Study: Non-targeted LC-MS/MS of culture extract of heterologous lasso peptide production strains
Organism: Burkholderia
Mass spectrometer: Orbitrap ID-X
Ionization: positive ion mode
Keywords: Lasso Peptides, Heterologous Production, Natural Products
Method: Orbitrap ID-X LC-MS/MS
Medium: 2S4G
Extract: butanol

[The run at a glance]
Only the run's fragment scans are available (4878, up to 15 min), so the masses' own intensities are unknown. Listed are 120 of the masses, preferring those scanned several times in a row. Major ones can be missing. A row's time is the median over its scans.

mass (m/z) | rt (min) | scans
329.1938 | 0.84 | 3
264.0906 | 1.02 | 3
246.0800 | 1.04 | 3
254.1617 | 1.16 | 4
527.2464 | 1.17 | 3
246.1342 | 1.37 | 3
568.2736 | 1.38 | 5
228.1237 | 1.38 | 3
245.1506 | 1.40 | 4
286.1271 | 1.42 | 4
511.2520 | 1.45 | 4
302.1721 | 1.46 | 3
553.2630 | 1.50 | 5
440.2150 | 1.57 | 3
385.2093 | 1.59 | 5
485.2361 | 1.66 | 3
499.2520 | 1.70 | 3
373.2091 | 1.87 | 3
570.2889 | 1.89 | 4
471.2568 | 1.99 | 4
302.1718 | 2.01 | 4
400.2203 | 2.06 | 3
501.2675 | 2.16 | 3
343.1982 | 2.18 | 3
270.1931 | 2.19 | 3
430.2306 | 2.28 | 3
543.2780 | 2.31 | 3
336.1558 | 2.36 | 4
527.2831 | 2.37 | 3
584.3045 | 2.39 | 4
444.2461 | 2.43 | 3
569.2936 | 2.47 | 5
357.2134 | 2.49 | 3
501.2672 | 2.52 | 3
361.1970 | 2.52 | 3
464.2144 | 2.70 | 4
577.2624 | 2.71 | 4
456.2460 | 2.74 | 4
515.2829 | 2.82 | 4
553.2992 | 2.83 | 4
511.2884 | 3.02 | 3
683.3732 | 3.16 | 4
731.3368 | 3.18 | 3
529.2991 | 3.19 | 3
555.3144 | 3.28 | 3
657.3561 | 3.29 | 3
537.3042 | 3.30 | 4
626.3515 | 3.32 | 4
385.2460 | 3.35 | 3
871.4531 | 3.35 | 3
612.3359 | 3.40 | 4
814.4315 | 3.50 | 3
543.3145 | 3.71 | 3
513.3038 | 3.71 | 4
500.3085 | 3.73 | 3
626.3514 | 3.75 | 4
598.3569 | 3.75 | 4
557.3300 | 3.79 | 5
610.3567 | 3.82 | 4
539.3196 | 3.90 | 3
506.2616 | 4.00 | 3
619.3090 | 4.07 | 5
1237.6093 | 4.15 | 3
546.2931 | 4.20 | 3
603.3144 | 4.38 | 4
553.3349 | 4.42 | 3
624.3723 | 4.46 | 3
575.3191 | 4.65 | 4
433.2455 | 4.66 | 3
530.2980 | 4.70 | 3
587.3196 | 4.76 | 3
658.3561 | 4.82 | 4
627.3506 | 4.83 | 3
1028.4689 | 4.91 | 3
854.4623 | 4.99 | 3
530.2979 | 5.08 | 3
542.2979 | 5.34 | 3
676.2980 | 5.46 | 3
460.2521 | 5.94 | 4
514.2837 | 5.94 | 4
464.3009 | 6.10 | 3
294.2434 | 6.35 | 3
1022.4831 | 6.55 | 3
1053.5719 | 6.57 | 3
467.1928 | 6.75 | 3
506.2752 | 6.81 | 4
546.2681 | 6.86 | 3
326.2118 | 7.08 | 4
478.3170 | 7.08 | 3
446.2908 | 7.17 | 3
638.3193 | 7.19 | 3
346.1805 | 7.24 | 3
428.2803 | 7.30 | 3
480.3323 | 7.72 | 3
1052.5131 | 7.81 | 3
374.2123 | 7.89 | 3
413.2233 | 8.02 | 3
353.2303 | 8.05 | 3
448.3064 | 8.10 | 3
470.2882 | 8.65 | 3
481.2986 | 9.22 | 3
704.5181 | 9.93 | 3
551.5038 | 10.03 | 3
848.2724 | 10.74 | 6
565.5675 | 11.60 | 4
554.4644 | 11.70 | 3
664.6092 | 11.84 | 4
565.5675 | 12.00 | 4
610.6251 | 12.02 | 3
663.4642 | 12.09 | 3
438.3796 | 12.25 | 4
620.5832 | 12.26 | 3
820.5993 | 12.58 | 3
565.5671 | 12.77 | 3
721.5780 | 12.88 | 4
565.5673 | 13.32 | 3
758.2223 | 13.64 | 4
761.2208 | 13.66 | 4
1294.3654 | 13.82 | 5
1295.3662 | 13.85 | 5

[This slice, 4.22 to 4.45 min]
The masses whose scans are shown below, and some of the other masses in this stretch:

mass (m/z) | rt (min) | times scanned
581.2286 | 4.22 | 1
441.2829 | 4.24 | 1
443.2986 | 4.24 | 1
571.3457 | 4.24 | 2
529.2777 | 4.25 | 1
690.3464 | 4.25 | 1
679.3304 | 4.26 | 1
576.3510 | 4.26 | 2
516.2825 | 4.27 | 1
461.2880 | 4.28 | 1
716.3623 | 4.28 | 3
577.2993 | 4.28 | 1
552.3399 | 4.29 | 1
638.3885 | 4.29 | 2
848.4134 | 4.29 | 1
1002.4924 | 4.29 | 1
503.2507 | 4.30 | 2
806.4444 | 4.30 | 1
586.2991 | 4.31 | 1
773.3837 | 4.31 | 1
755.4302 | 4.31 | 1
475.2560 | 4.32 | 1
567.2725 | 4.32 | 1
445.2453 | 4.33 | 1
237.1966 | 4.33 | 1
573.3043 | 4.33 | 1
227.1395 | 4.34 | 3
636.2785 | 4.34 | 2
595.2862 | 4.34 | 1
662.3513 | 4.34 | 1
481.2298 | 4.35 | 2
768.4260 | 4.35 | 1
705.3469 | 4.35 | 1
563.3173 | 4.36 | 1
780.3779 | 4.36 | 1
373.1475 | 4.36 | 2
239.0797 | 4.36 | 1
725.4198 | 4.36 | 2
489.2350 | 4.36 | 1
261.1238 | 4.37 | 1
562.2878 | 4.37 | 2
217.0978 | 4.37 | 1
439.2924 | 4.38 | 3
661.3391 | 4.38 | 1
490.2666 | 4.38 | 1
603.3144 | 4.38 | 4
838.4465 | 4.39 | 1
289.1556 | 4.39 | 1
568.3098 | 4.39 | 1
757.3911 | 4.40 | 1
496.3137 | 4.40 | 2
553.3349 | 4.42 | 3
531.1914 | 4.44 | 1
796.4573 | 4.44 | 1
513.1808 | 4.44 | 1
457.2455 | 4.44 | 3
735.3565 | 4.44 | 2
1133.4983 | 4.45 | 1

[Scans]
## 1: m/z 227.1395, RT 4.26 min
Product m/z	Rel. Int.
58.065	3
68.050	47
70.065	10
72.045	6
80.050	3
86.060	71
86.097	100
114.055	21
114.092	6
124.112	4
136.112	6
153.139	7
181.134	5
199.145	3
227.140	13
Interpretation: Neutral formula C11H18N2O3 ([M+H]+); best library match cyclo(L-Leu-L-4-Hyp), SMILES CC(C)CC1NC(=O)C2CC(O)CN2C1=O. Isomers are not excluded. (Organic acids and derivatives / Carboxylic acids and derivatives).
Peak assignments: m/z 227.140 C11H19N2O3+ precursor | m/z 199.145 C10H19N2O2+ (CO lost) | m/z 181.134 C10H17N2O+ (CH2O2 lost) | m/z 153.139 C9H17N2+ (C2H2O3 lost) | m/z 136.112 C9H14N+ (C2H5NO3 lost) | m/z 124.112 C8H14N+ | m/z 114.092 C6H12NO+ | m/z 114.055 C5H8NO2+ | m/z 86.097 C5H12N+ | m/z 86.060 C4H8NO+ | m/z 80.050 C5H6N+ | m/z 72.045 C3H6NO+ | m/z 70.065 C4H8N+ | m/z 68.050 C4H6N+ | m/z 58.065 C3H8N+

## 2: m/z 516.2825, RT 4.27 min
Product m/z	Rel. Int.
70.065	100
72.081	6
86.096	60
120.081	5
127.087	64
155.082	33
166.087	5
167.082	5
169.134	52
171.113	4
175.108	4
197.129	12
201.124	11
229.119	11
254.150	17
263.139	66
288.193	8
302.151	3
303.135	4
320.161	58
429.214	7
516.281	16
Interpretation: C26H38N5O6+; most likely C26H37N5O6 as [M+H]+. No structure assigned. Class: Polypeptides.
Peak assignments: m/z 516.281 C26H38N5O6+ precursor | m/z 429.214 C22H29N4O5+ (C4H9NO lost) | m/z 320.161 C16H22N3O4+ | m/z 288.193 C13H26N3O4+ | m/z 263.139 C14H19N2O3+ | m/z 254.150 C12H20N3O3+ | m/z 229.119 C10H17N2O4+ | m/z 201.124 C9H17N2O3+ | m/z 197.129 C10H17N2O2+ | m/z 171.113 C8H15N2O2+ | m/z 169.134 C9H17N2O+ | m/z 167.082 C8H11N2O2+ | m/z 166.087 C9H12NO2+ | m/z 155.082 C7H11N2O2+ | m/z 127.087 C6H11N2O+ | m/z 120.081 C8H10N+ | m/z 86.096 C5H12N+ | m/z 72.081 C4H10N+ | m/z 70.065 C4H8N+
Ranked candidates for C26H37N5O6 [M+H]+: CC(C)C(NC(=O)C1CCCN1)C(=O)NCC(=O)N1CCCC1C(=O)NC(Cc1ccccc1)C(=O)O (in silico) 17% | none of these 83%

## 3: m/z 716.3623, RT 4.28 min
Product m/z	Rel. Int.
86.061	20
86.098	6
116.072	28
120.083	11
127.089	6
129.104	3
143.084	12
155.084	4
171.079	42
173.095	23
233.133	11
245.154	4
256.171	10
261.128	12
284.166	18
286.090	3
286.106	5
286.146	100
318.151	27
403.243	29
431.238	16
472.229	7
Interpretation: C34H50N7O10+; most likely C34H49N7O10 as [M+H]+. No structure assigned.
Peak assignments: m/z 286.146 C20H18N2+• | m/z 261.128 C19H17O+ | m/z 256.171 C17H22NO+ | m/z 233.133 C18H17+ | m/z 171.079 C10H9N3+•

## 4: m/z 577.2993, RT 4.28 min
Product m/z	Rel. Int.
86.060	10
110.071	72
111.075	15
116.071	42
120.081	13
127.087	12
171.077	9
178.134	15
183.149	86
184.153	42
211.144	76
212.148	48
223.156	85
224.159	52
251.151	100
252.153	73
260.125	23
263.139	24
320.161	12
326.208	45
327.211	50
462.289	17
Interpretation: C27H41N6O8+; most likely C27H40N6O8 as [M+H]+. No structure assigned. Class: Carboxylic acids and derivatives. This scan alone may not settle the call.
Peak assignments: m/z 326.208 C16H28N3O4+ | m/z 320.161 C16H22N3O4+ | m/z 263.139 C14H19N2O3+ | m/z 260.125 C10H18N3O5+ | m/z 251.151 C12H19N4O2+ | m/z 223.156 C11H19N4O+ | m/z 211.144 C11H19N2O2+ | m/z 183.149 C10H19N2O+ | m/z 178.134 C10H16N3+ | m/z 171.077 C7H11N2O3+ | m/z 127.087 C6H11N2O+ | m/z 120.081 C8H10N+ | m/z 116.071 C5H10NO2+ | m/z 110.071 C5H8N3+ | m/z 86.060 C4H8NO+

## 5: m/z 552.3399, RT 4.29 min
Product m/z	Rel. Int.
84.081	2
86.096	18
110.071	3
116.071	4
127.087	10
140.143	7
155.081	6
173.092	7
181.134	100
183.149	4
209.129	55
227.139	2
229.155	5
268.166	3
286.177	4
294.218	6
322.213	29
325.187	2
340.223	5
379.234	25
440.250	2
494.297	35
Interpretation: Ion formula probably C27H46N5O7+.
Peak assignments: m/z 494.297 C24H40N5O6+ (C3H6O lost) | m/z 379.234 C19H31N4O4+ | m/z 340.223 C17H30N3O4+ | m/z 322.213 C17H28N3O3+ | m/z 294.218 C16H28N3O2+ | m/z 229.155 C11H21N2O3+ | m/z 209.129 C11H17N2O2+ | m/z 183.149 C10H19N2O+ | m/z 181.134 C10H17N2O+ | m/z 173.092 C7H13N2O3+ | m/z 155.081 C7H11N2O2+ | m/z 140.143 C9H18N+ | m/z 127.087 C6H11N2O+ | m/z 116.071 C5H10NO2+ | m/z 86.096 C5H12N+

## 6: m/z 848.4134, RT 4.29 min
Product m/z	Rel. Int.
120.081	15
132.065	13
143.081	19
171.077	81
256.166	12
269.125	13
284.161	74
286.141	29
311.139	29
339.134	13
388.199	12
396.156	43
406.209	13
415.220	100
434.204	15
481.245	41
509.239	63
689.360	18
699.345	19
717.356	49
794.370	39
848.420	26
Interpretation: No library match. No formula scored well. Small ions: 171.077 C7H11N2O3+, 143.081 C6H11N2O2+, 132.065 C5H10NO3+, 120.081 C8H10N+.

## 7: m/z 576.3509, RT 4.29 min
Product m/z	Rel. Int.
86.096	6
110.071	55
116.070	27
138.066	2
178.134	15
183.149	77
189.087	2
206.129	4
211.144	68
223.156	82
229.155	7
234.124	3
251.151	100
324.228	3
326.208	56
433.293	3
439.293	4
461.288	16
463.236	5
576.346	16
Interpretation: C28H46N7O6+; most likely C28H45N7O6 as [M+H]+. No structure assigned. Class: Polypeptides.
Peak assignments: m/z 576.346 C28H46N7O6+ precursor | m/z 461.288 C23H37N6O4+ | m/z 251.151 C12H19N4O2+ | m/z 229.155 C11H21N2O3+ | m/z 223.156 C11H19N4O+ | m/z 211.144 C11H19N2O2+ | m/z 183.149 C10H19N2O+ | m/z 178.134 C10H16N3+ | m/z 116.070 C5H10NO2+ | m/z 110.071 C5H8N3+ | m/z 86.096 C5H12N+

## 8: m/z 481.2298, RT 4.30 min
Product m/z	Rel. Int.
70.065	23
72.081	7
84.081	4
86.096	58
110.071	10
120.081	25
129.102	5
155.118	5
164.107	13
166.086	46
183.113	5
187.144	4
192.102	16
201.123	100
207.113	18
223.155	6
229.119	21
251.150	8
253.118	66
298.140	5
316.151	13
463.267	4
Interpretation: C22H33N4O8+; most likely C22H32N4O8 as [M+H]+. No structure assigned. Class: Polypeptides.
Peak assignments: m/z 316.151 C13H22N3O6+ | m/z 298.140 C13H20N3O5+ | m/z 253.118 C12H17N2O4+ | m/z 251.150 C12H19N4O2+ | m/z 229.119 C10H17N2O4+ | m/z 223.155 C11H19N4O+ | m/z 207.113 C11H15N2O2+ | m/z 201.123 C9H17N2O3+ | m/z 192.102 C11H14NO2+ | m/z 183.113 C9H15N2O2+ | m/z 166.086 C9H12NO2+ | m/z 164.107 C10H14NO+ | m/z 155.118 C8H15N2O+ | m/z 129.102 C6H13N2O+ | m/z 120.081 C8H10N+ | m/z 110.071 C5H8N3+ | m/z 86.096 C5H12N+ | m/z 72.081 C4H10N+ | m/z 70.065 C4H8N+
Ranked candidates for C22H32N4O8 [M+H]+: CC(C)CC(NC(=O)C(N)CC(=O)O)C(=O)NC(CO)C(=O)NC(Cc1ccccc1)C(=O)O (in silico) 8% | CCC(C)C(NC(=O)C(N)CC(=O)O)C(=O)NC(CO)C(=O)NC(Cc1ccccc1)C(=O)O (in silico) 6% | none of these 86%

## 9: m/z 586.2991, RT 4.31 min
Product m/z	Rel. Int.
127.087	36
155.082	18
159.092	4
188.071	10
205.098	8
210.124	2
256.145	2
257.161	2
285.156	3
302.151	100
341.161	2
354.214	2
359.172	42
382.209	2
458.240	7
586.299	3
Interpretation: C28H40N7O7+; most likely C28H39N7O7 as [M+H]+. No structure assigned. Class: Polypeptides.
Peak assignments: m/z 586.299 C28H40N7O7+ precursor | m/z 458.240 C23H32N5O5+ | m/z 359.172 C18H23N4O4+ | m/z 302.151 C16H20N3O3+ | m/z 205.098 C11H13N2O2+ | m/z 188.071 C11H10NO2+ | m/z 159.092 C10H11N2+ | m/z 155.082 C7H11N2O2+ | m/z 127.087 C6H11N2O+

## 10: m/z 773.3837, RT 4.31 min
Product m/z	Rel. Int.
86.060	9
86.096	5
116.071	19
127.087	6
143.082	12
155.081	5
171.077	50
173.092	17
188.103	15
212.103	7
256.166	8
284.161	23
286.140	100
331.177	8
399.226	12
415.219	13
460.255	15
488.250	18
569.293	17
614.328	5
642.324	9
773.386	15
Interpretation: C36H53N8O11+; most likely C36H52N8O11 as [M+H]+. No structure assigned. Class: Carboxylic acids and derivatives.
Peak assignments: m/z 773.386 C36H53N8O11+ precursor | m/z 642.324 C31H44N7O8+ | m/z 569.293 C25H41N6O9+ | m/z 399.226 C19H27N8O2+ | m/z 256.166 C12H22N3O3+ | m/z 212.103 C9H14N3O3+ | m/z 188.103 C7H14N3O3+ | m/z 173.092 C7H13N2O3+ | m/z 171.077 C7H11N2O3+ | m/z 155.081 C7H11N2O2+ | m/z 143.082 C6H11N2O2+ | m/z 127.087 C6H11N2O+ | m/z 116.071 C5H10NO2+ | m/z 86.096 C5H12N+ | m/z 86.060 C4H8NO+

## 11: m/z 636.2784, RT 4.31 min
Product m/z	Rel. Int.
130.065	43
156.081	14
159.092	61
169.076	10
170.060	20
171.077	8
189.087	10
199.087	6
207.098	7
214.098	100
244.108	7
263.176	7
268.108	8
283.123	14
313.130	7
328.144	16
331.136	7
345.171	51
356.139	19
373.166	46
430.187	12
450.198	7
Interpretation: C31H38N7O8+; most likely C31H37N7O8 as [M+H]+. No structure assigned. Class: Polypeptides.
Peak assignments: m/z 450.198 C20H28N5O7+ | m/z 356.139 C22H18N3O2+ | m/z 331.136 C11H19N6O6+ | m/z 328.144 C21H18N3O+ | m/z 283.123 C20H15N2+ | m/z 268.108 C15H14N3O2+ | m/z 263.176 C15H23N2O2+ | m/z 244.108 C13H14N3O2+ | m/z 214.098 C12H12N3O+ | m/z 207.098 C7H15N2O5+ | m/z 199.087 C12H11N2O+ | m/z 189.087 C7H13N2O4+ | m/z 171.077 C7H11N2O3+ | m/z 170.060 C11H8NO+ | m/z 169.076 C11H9N2+ | m/z 159.092 C10H11N2+ | m/z 156.081 C11H10N+ | m/z 130.065 C9H8N+
Ranked candidates for C31H37N7O8 [M+H]+: CC(O)C(NC(=O)C(CO)NC(=O)CNC(=O)C(Cc1c[nH]c2ccccc12)NC(=O)C(N)Cc1c[nH]c2ccccc12)C(=O)O (in silico) 19% | none of these 81%

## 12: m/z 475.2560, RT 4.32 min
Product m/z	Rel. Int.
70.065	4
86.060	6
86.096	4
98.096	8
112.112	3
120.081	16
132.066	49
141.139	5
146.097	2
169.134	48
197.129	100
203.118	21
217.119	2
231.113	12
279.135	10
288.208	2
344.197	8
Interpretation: C24H35N4O6+; most likely C24H34N4O6 as [M+H]+. No structure assigned. Class: Carboxylic acids and derivatives.
Peak assignments: m/z 344.197 C19H26N3O3+ | m/z 279.135 C14H19N2O4+ | m/z 231.113 C13H15N2O2+ | m/z 203.118 C12H15N2O+ | m/z 197.129 C10H17N2O2+ | m/z 169.134 C9H17N2O+ | m/z 141.139 C8H17N2+ | m/z 132.066 C5H10NO3+ | m/z 120.081 C8H10N+ | m/z 98.096 C6H12N+ | m/z 86.060 C4H8NO+

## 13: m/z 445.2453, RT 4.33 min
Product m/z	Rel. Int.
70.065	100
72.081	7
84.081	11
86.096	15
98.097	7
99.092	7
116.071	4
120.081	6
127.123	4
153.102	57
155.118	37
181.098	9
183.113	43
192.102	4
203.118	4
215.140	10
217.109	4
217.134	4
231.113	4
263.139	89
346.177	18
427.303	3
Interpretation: Ion formula C23H33N4O5+; adduct and structure open.
Peak assignments: m/z 346.177 C18H24N3O4+ (C5H9NO lost) | m/z 263.139 C14H19N2O3+ | m/z 217.134 C13H17N2O+ | m/z 217.109 C11H13N4O+ | m/z 215.140 C10H19N2O3+ | m/z 203.118 C12H15N2O+ | m/z 183.113 C9H15N2O2+ | m/z 181.098 C9H13N2O2+ | m/z 155.118 C8H15N2O+ | m/z 153.102 C8H13N2O+ | m/z 127.123 C7H15N2+ | m/z 120.081 C8H10N+ | m/z 99.092 C5H11N2+ | m/z 98.097 C6H12N+ | m/z 86.096 C5H12N+ | m/z 84.081 C5H10N+ | m/z 72.081 C4H10N+ | m/z 70.065 C4H8N+

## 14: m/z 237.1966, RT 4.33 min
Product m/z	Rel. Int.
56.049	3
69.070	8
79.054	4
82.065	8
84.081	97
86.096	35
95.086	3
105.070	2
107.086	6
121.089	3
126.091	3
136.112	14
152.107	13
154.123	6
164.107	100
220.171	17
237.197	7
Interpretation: C14H25N2O+; most likely C14H24N2O as [M+H]+. No structure assigned.
Peak assignments: m/z 237.197 C14H25N2O+ precursor | m/z 220.171 C14H22NO+ (NH3 lost) | m/z 164.107 C10H14NO+ (C4H11N lost) | m/z 154.123 C9H16NO+ (C5H9N lost) | m/z 152.107 C9H14NO+ (C5H11N lost) | m/z 136.112 C9H14N+ | m/z 107.086 C8H11+ | m/z 86.096 C5H12N+ | m/z 84.081 C5H10N+ | m/z 82.065 C5H8N+ | m/z 79.054 C6H7+ | m/z 69.070 C5H9+

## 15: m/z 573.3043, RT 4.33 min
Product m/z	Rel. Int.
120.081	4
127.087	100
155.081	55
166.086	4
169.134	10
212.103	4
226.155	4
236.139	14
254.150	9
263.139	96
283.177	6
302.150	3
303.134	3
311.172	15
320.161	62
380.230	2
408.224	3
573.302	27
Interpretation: C28H41N6O7+; most likely C28H40N6O7 as [M+H]+. No structure assigned. Class: Polypeptides.
Peak assignments: m/z 573.302 C28H41N6O7+ precursor | m/z 320.161 C16H22N3O4+ | m/z 311.172 C14H23N4O4+ | m/z 283.177 C13H23N4O3+ | m/z 263.139 C14H19N2O3+ | m/z 254.150 C12H20N3O3+ | m/z 236.139 C12H18N3O2+ | m/z 212.103 C9H14N3O3+ | m/z 169.134 C9H17N2O+ | m/z 166.086 C9H12NO2+ | m/z 155.081 C7H11N2O2+ | m/z 127.087 C6H11N2O+
Ranked candidates for C28H40N6O7 [M+H]+: CC(C)C(NC(=O)C1CCCN1C(=O)CN)C(=O)NCC(=O)N1CCCC1C(=O)NC(Cc1ccccc1)C(=O)O (in silico) 21% | none of these 79%

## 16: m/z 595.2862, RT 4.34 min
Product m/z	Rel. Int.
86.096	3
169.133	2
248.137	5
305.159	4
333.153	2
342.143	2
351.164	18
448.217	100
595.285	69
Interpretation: Appears at about the same time as scan 15, and together they fit one molecule, C28H40N6O7, as [M+H]+ there and [M+Na]+ here. So this ion is probably C28H40N6NaO7+.
Peak assignments: m/z 595.285 C28H40N6NaO7+ precursor | m/z 448.217 C19H31N5NaO6+ | m/z 351.164 C14H24N4NaO5+ | m/z 248.137 C11H19N3NaO2+
Ranked candidates for C28H40N6O7 [M+Na]+: CC(C)C(NC(=O)C1CCCN1C(=O)CN)C(=O)NCC(=O)N1CCCC1C(=O)NC(Cc1ccccc1)C(=O)O (in silico) 20% | none of these 80%

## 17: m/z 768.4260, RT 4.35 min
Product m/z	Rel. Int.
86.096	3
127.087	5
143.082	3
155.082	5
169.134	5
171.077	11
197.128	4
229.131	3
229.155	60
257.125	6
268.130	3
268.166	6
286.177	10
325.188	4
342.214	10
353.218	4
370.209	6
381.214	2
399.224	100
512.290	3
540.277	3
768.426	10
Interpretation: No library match. No formula scored well. Small ions: 171.077 C7H11N2O3+, 169.134 C9H17N2O+.

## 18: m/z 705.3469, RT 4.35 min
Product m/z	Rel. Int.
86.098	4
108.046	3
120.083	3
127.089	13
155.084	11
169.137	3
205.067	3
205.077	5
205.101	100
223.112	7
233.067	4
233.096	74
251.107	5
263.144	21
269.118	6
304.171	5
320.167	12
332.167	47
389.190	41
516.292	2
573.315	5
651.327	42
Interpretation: Ion formula probably C33H49N6O11+. This ion alone may not settle the call.
Peak assignments: m/z 332.167 C10H26N3O9+ | m/z 269.118 C17H17O3+ | m/z 263.144 C19H19O+ | m/z 251.107 C17H15O2+ | m/z 233.096 C17H13O+ | m/z 223.112 C16H15O+ | m/z 205.101 C16H13+ | m/z 205.077 C14H9N2+

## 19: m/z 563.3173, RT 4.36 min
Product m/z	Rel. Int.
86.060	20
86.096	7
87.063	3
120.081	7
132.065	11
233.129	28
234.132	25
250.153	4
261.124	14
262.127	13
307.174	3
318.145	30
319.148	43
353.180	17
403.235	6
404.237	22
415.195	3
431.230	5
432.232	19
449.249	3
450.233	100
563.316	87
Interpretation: C25H44N6NaO7+; most likely C25H44N6O7 as [M+Na]+. No structure assigned. Class: Polypeptides. This ion alone may not settle the call.
Peak assignments: m/z 563.316 C25H44N6NaO7+ precursor | m/z 450.233 C19H33N5NaO6+ | m/z 431.230 C22H31N4O5+ | m/z 404.237 C16H35N3NaO7+ | m/z 353.180 C14H26N4NaO5+ | m/z 318.145 C16H20N3O4+ | m/z 261.124 C14H17N2O3+ | m/z 250.153 C11H21N3NaO2+ | m/z 234.132 C9H17N5NaO+ | m/z 233.129 C13H17N2O2+ | m/z 132.065 C5H10NO3+ | m/z 120.081 C8H10N+ | m/z 86.096 C5H12N+ | m/z 86.060 C4H8NO+

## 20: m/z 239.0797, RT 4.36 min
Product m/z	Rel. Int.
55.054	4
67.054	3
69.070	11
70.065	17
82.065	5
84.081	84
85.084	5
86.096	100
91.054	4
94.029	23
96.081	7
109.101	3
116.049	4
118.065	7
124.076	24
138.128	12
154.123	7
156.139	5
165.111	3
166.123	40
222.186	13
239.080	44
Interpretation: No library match. No formula scored well. Small ions: 124.076 C7H10NO+, 118.065 C8H8N+, 96.081 C6H10N+, 94.029 C5H4NO+, 86.096 C5H12N+, 84.081 C5H10N+, 70.065 C4H8N+, 69.070 C5H9+.

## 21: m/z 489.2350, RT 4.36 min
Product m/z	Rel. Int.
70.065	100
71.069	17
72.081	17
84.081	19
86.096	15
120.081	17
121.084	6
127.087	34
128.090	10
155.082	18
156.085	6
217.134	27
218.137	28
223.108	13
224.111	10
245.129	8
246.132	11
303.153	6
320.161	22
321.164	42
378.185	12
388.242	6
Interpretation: [M+H]+ of C24H32N4O7; best candidate, uncertain: Cepaciachelin, NCCCCNC(=O)C(CCCCNC(=O)c1cccc(O)c1O)NC(=O)c1cccc(O)c1O. Class: Benzene and substituted derivatives. This scan alone may not settle the call.
Peak assignments: m/z 320.161 C16H22N3O4+ | m/z 245.129 C14H17N2O2+ | m/z 223.108 C11H15N2O3+ | m/z 217.134 C13H17N2O+ | m/z 155.082 C7H11N2O2+ | m/z 127.087 C6H11N2O+ | m/z 120.081 C8H10N+ | m/z 86.096 C5H12N+ | m/z 84.081 C5H10N+ | m/z 72.081 C4H10N+ | m/z 70.065 C4H8N+
Ranked candidates for C24H32N4O7 [M+H]+: Cepaciachelin, NCCCCNC(=O)C(CCCCNC(=O)c1cccc(O)c1O)NC(=O)c1cccc(O)c1O 67% | none of these 33%

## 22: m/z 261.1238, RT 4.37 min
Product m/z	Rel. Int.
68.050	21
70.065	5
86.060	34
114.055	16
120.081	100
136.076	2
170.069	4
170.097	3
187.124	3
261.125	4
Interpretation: Ion formula C14H17N2O3+; adduct and structure open. Class: Carboxylic acids and derivatives.
Peak assignments: m/z 261.125 C14H17N2O3+ precursor | m/z 120.081 C8H10N+ | m/z 114.055 C5H8NO2+ | m/z 86.060 C4H8NO+ | m/z 70.065 C4H8N+ | m/z 68.050 C4H6N+

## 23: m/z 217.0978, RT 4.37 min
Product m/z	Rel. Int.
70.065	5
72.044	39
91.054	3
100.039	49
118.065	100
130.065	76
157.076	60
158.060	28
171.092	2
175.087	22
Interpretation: [M+H]+ of C12H12N2O2, probably N-Acetyl-beta-oxotryptamine, CC(=O)NCC(=O)c1c[nH]c2ccccc12. Class: Indoles and derivatives.
Peak assignments: m/z 175.087 C10H11N2O+ (C2H2O lost) | m/z 158.060 C10H8NO+ (C2H5NO lost) | m/z 157.076 C10H9N2+ (C2H4O2 lost) | m/z 130.065 C9H8N+ indolylmethyl (quinolinium) | m/z 118.065 C8H8N+ (C4H5NO2 lost) | m/z 100.039 C4H6NO2+ | m/z 72.044 C3H6NO+ | m/z 70.065 C4H8N+
Ranked candidates for C12H12N2O2 [M+H]+: N-Acetyl-beta-oxotryptamine, CC(=O)NCC(=O)c1c[nH]c2ccccc12 71% | N-[(1S)-1-(1H-indol-3-yl)-2-oxoethyl]acetamide, CC(=O)NC(C=O)c1c[nH]c2ccccc12 4% | none of these 25%

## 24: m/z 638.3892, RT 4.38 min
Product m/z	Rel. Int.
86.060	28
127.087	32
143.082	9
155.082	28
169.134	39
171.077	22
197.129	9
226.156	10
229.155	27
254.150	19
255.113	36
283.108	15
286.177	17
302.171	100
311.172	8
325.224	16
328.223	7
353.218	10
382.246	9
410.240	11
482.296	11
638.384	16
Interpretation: Ion formula probably C30H52N7O8+.
Peak assignments: m/z 638.384 C30H52N7O8+ precursor | m/z 482.296 C23H40N5O6+ | m/z 410.240 C19H32N5O5+ | m/z 382.246 C18H32N5O4+ | m/z 328.223 C16H30N3O4+ | m/z 325.224 C16H29N4O3+ | m/z 311.172 C14H23N4O4+ | m/z 283.108 C16H15N2O3+ | m/z 255.113 C15H15N2O2+ | m/z 254.150 C12H20N3O3+ | m/z 229.155 C11H21N2O3+ | m/z 226.156 C11H20N3O2+ | m/z 197.129 C10H17N2O2+ | m/z 171.077 C7H11N2O3+ | m/z 169.134 C9H17N2O+ | m/z 155.082 C7H11N2O2+ | m/z 143.082 C6H11N2O2+ | m/z 127.087 C6H11N2O+ | m/z 86.060 C4H8NO+

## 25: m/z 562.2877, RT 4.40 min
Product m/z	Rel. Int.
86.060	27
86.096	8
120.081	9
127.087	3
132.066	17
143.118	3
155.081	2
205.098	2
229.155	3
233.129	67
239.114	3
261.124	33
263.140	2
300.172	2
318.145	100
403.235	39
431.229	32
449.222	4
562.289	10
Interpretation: C27H40N5O8+; most likely C27H39N5O8 as [M+H]+. No structure assigned. Class: Polypeptides.
Peak assignments: m/z 562.289 C27H40N5O8+ precursor | m/z 431.229 C22H31N4O5+ | m/z 403.235 C21H31N4O4+ | m/z 318.145 C16H20N3O4+ | m/z 261.124 C14H17N2O3+ | m/z 233.129 C13H17N2O2+ | m/z 132.066 C5H10NO3+ | m/z 120.081 C8H10N+ | m/z 86.096 C5H12N+ | m/z 86.060 C4H8NO+

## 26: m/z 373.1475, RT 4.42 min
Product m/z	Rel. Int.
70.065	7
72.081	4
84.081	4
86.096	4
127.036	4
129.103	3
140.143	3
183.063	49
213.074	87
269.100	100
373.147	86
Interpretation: Ion formula probably C15H26NaO9+.
Peak assignments: m/z 373.147 C15H26NaO9+ precursor | m/z 269.100 C11H18NaO6+ | m/z 213.074 C8H14NaO5+ | m/z 183.063 C7H12NaO4+
Ranked candidates for C15H26O9 [M+Na]+: CC(O)CC(=O)OC(C)CC(=O)OC(C)CC(=O)OCC(O)CO 8% | 2,3-bis(3-hydroxybutanoyloxy)propyl 3-hydroxybutanoate, CC(O)CC(=O)OCC(COC(=O)CC(C)O)OC(=O)CC(C)O 5% | none of these 87%

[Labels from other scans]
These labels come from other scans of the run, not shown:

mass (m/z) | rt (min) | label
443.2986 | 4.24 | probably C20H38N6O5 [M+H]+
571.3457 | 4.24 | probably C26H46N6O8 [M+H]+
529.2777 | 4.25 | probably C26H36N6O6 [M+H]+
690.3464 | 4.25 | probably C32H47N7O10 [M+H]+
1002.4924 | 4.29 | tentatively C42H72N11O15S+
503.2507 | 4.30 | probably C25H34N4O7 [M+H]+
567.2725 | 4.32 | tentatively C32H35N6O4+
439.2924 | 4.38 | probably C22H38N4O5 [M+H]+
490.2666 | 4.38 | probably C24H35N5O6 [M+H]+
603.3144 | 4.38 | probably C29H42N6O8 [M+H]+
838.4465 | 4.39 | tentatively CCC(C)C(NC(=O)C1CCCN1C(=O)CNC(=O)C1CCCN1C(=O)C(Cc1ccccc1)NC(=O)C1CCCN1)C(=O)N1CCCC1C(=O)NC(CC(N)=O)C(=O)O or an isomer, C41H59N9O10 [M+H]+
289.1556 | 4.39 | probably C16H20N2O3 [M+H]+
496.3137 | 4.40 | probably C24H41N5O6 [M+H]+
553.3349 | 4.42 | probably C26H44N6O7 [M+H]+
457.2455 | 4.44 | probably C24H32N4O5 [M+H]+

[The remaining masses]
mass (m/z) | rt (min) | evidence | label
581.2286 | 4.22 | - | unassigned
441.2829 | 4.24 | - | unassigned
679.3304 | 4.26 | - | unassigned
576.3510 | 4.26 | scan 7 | probably C28H45N7O6 [M+H]+
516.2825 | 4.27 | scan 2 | probably C26H37N5O6 [M+H]+
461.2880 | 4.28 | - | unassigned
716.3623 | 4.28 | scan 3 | probably C34H49N7O10 [M+H]+
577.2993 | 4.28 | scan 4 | probably C27H40N6O8 [M+H]+
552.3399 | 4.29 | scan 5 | tentatively C27H46N5O7+
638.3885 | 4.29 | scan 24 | tentatively C30H52N7O8+
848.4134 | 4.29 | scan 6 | unassigned
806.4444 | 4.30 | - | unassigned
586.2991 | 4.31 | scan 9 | probably C28H39N7O7 [M+H]+
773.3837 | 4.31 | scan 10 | probably C36H52N8O11 [M+H]+
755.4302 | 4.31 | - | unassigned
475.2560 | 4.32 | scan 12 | probably C24H34N4O6 [M+H]+
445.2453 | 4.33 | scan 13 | C23H33N4O5+
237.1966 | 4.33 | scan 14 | probably C14H24N2O [M+H]+
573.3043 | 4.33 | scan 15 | probably C28H40N6O7 [M+H]+
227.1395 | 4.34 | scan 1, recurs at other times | putatively cyclo(L-Leu-L-4-Hyp) or an isomer, C11H18N2O3 [M+H]+ (perhaps background, or a peak's tail)
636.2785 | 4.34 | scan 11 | probably C31H37N7O8 [M+H]+
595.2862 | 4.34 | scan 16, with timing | probably [M+Na]+ of the molecule that gives 573.3043 (C28H40N6O7)
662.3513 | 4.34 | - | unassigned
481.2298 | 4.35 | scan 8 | probably C22H32N4O8 [M+H]+
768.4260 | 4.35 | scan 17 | unassigned
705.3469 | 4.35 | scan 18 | tentatively C33H49N6O11+
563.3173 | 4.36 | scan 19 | probably C25H44N6O7 [M+Na]+
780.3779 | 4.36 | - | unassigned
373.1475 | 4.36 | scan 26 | tentatively C15H26NaO9+
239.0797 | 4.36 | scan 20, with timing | probably [M+Na]+ of the molecule that gives 217.0978 (likely N-Acetyl-beta-oxotryptamine)
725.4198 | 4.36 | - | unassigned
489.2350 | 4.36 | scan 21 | tentatively Cepaciachelin, C24H32N4O7 [M+H]+
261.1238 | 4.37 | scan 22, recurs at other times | C14H17N2O3+ (perhaps background, or a peak's tail)
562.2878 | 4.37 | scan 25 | probably C27H39N5O8 [M+H]+
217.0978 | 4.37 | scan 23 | likely N-Acetyl-beta-oxotryptamine, C12H12N2O2 [M+H]+
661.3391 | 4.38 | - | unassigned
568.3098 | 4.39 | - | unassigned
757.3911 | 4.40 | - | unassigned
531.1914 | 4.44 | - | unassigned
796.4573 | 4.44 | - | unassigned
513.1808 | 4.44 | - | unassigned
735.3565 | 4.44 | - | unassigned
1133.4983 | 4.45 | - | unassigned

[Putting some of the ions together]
- At 4.33 min, 2 masses probably come from one molecule, C28H40N6O7: 573.3043 [M+H]+ and 595.2862 [M+Na]+.
- At 4.37 min, 2 masses probably come from one molecule, likely N-Acetyl-beta-oxotryptamine (C12H12N2O2): 217.0978 [M+H]+ and 239.0797 [M+Na]+.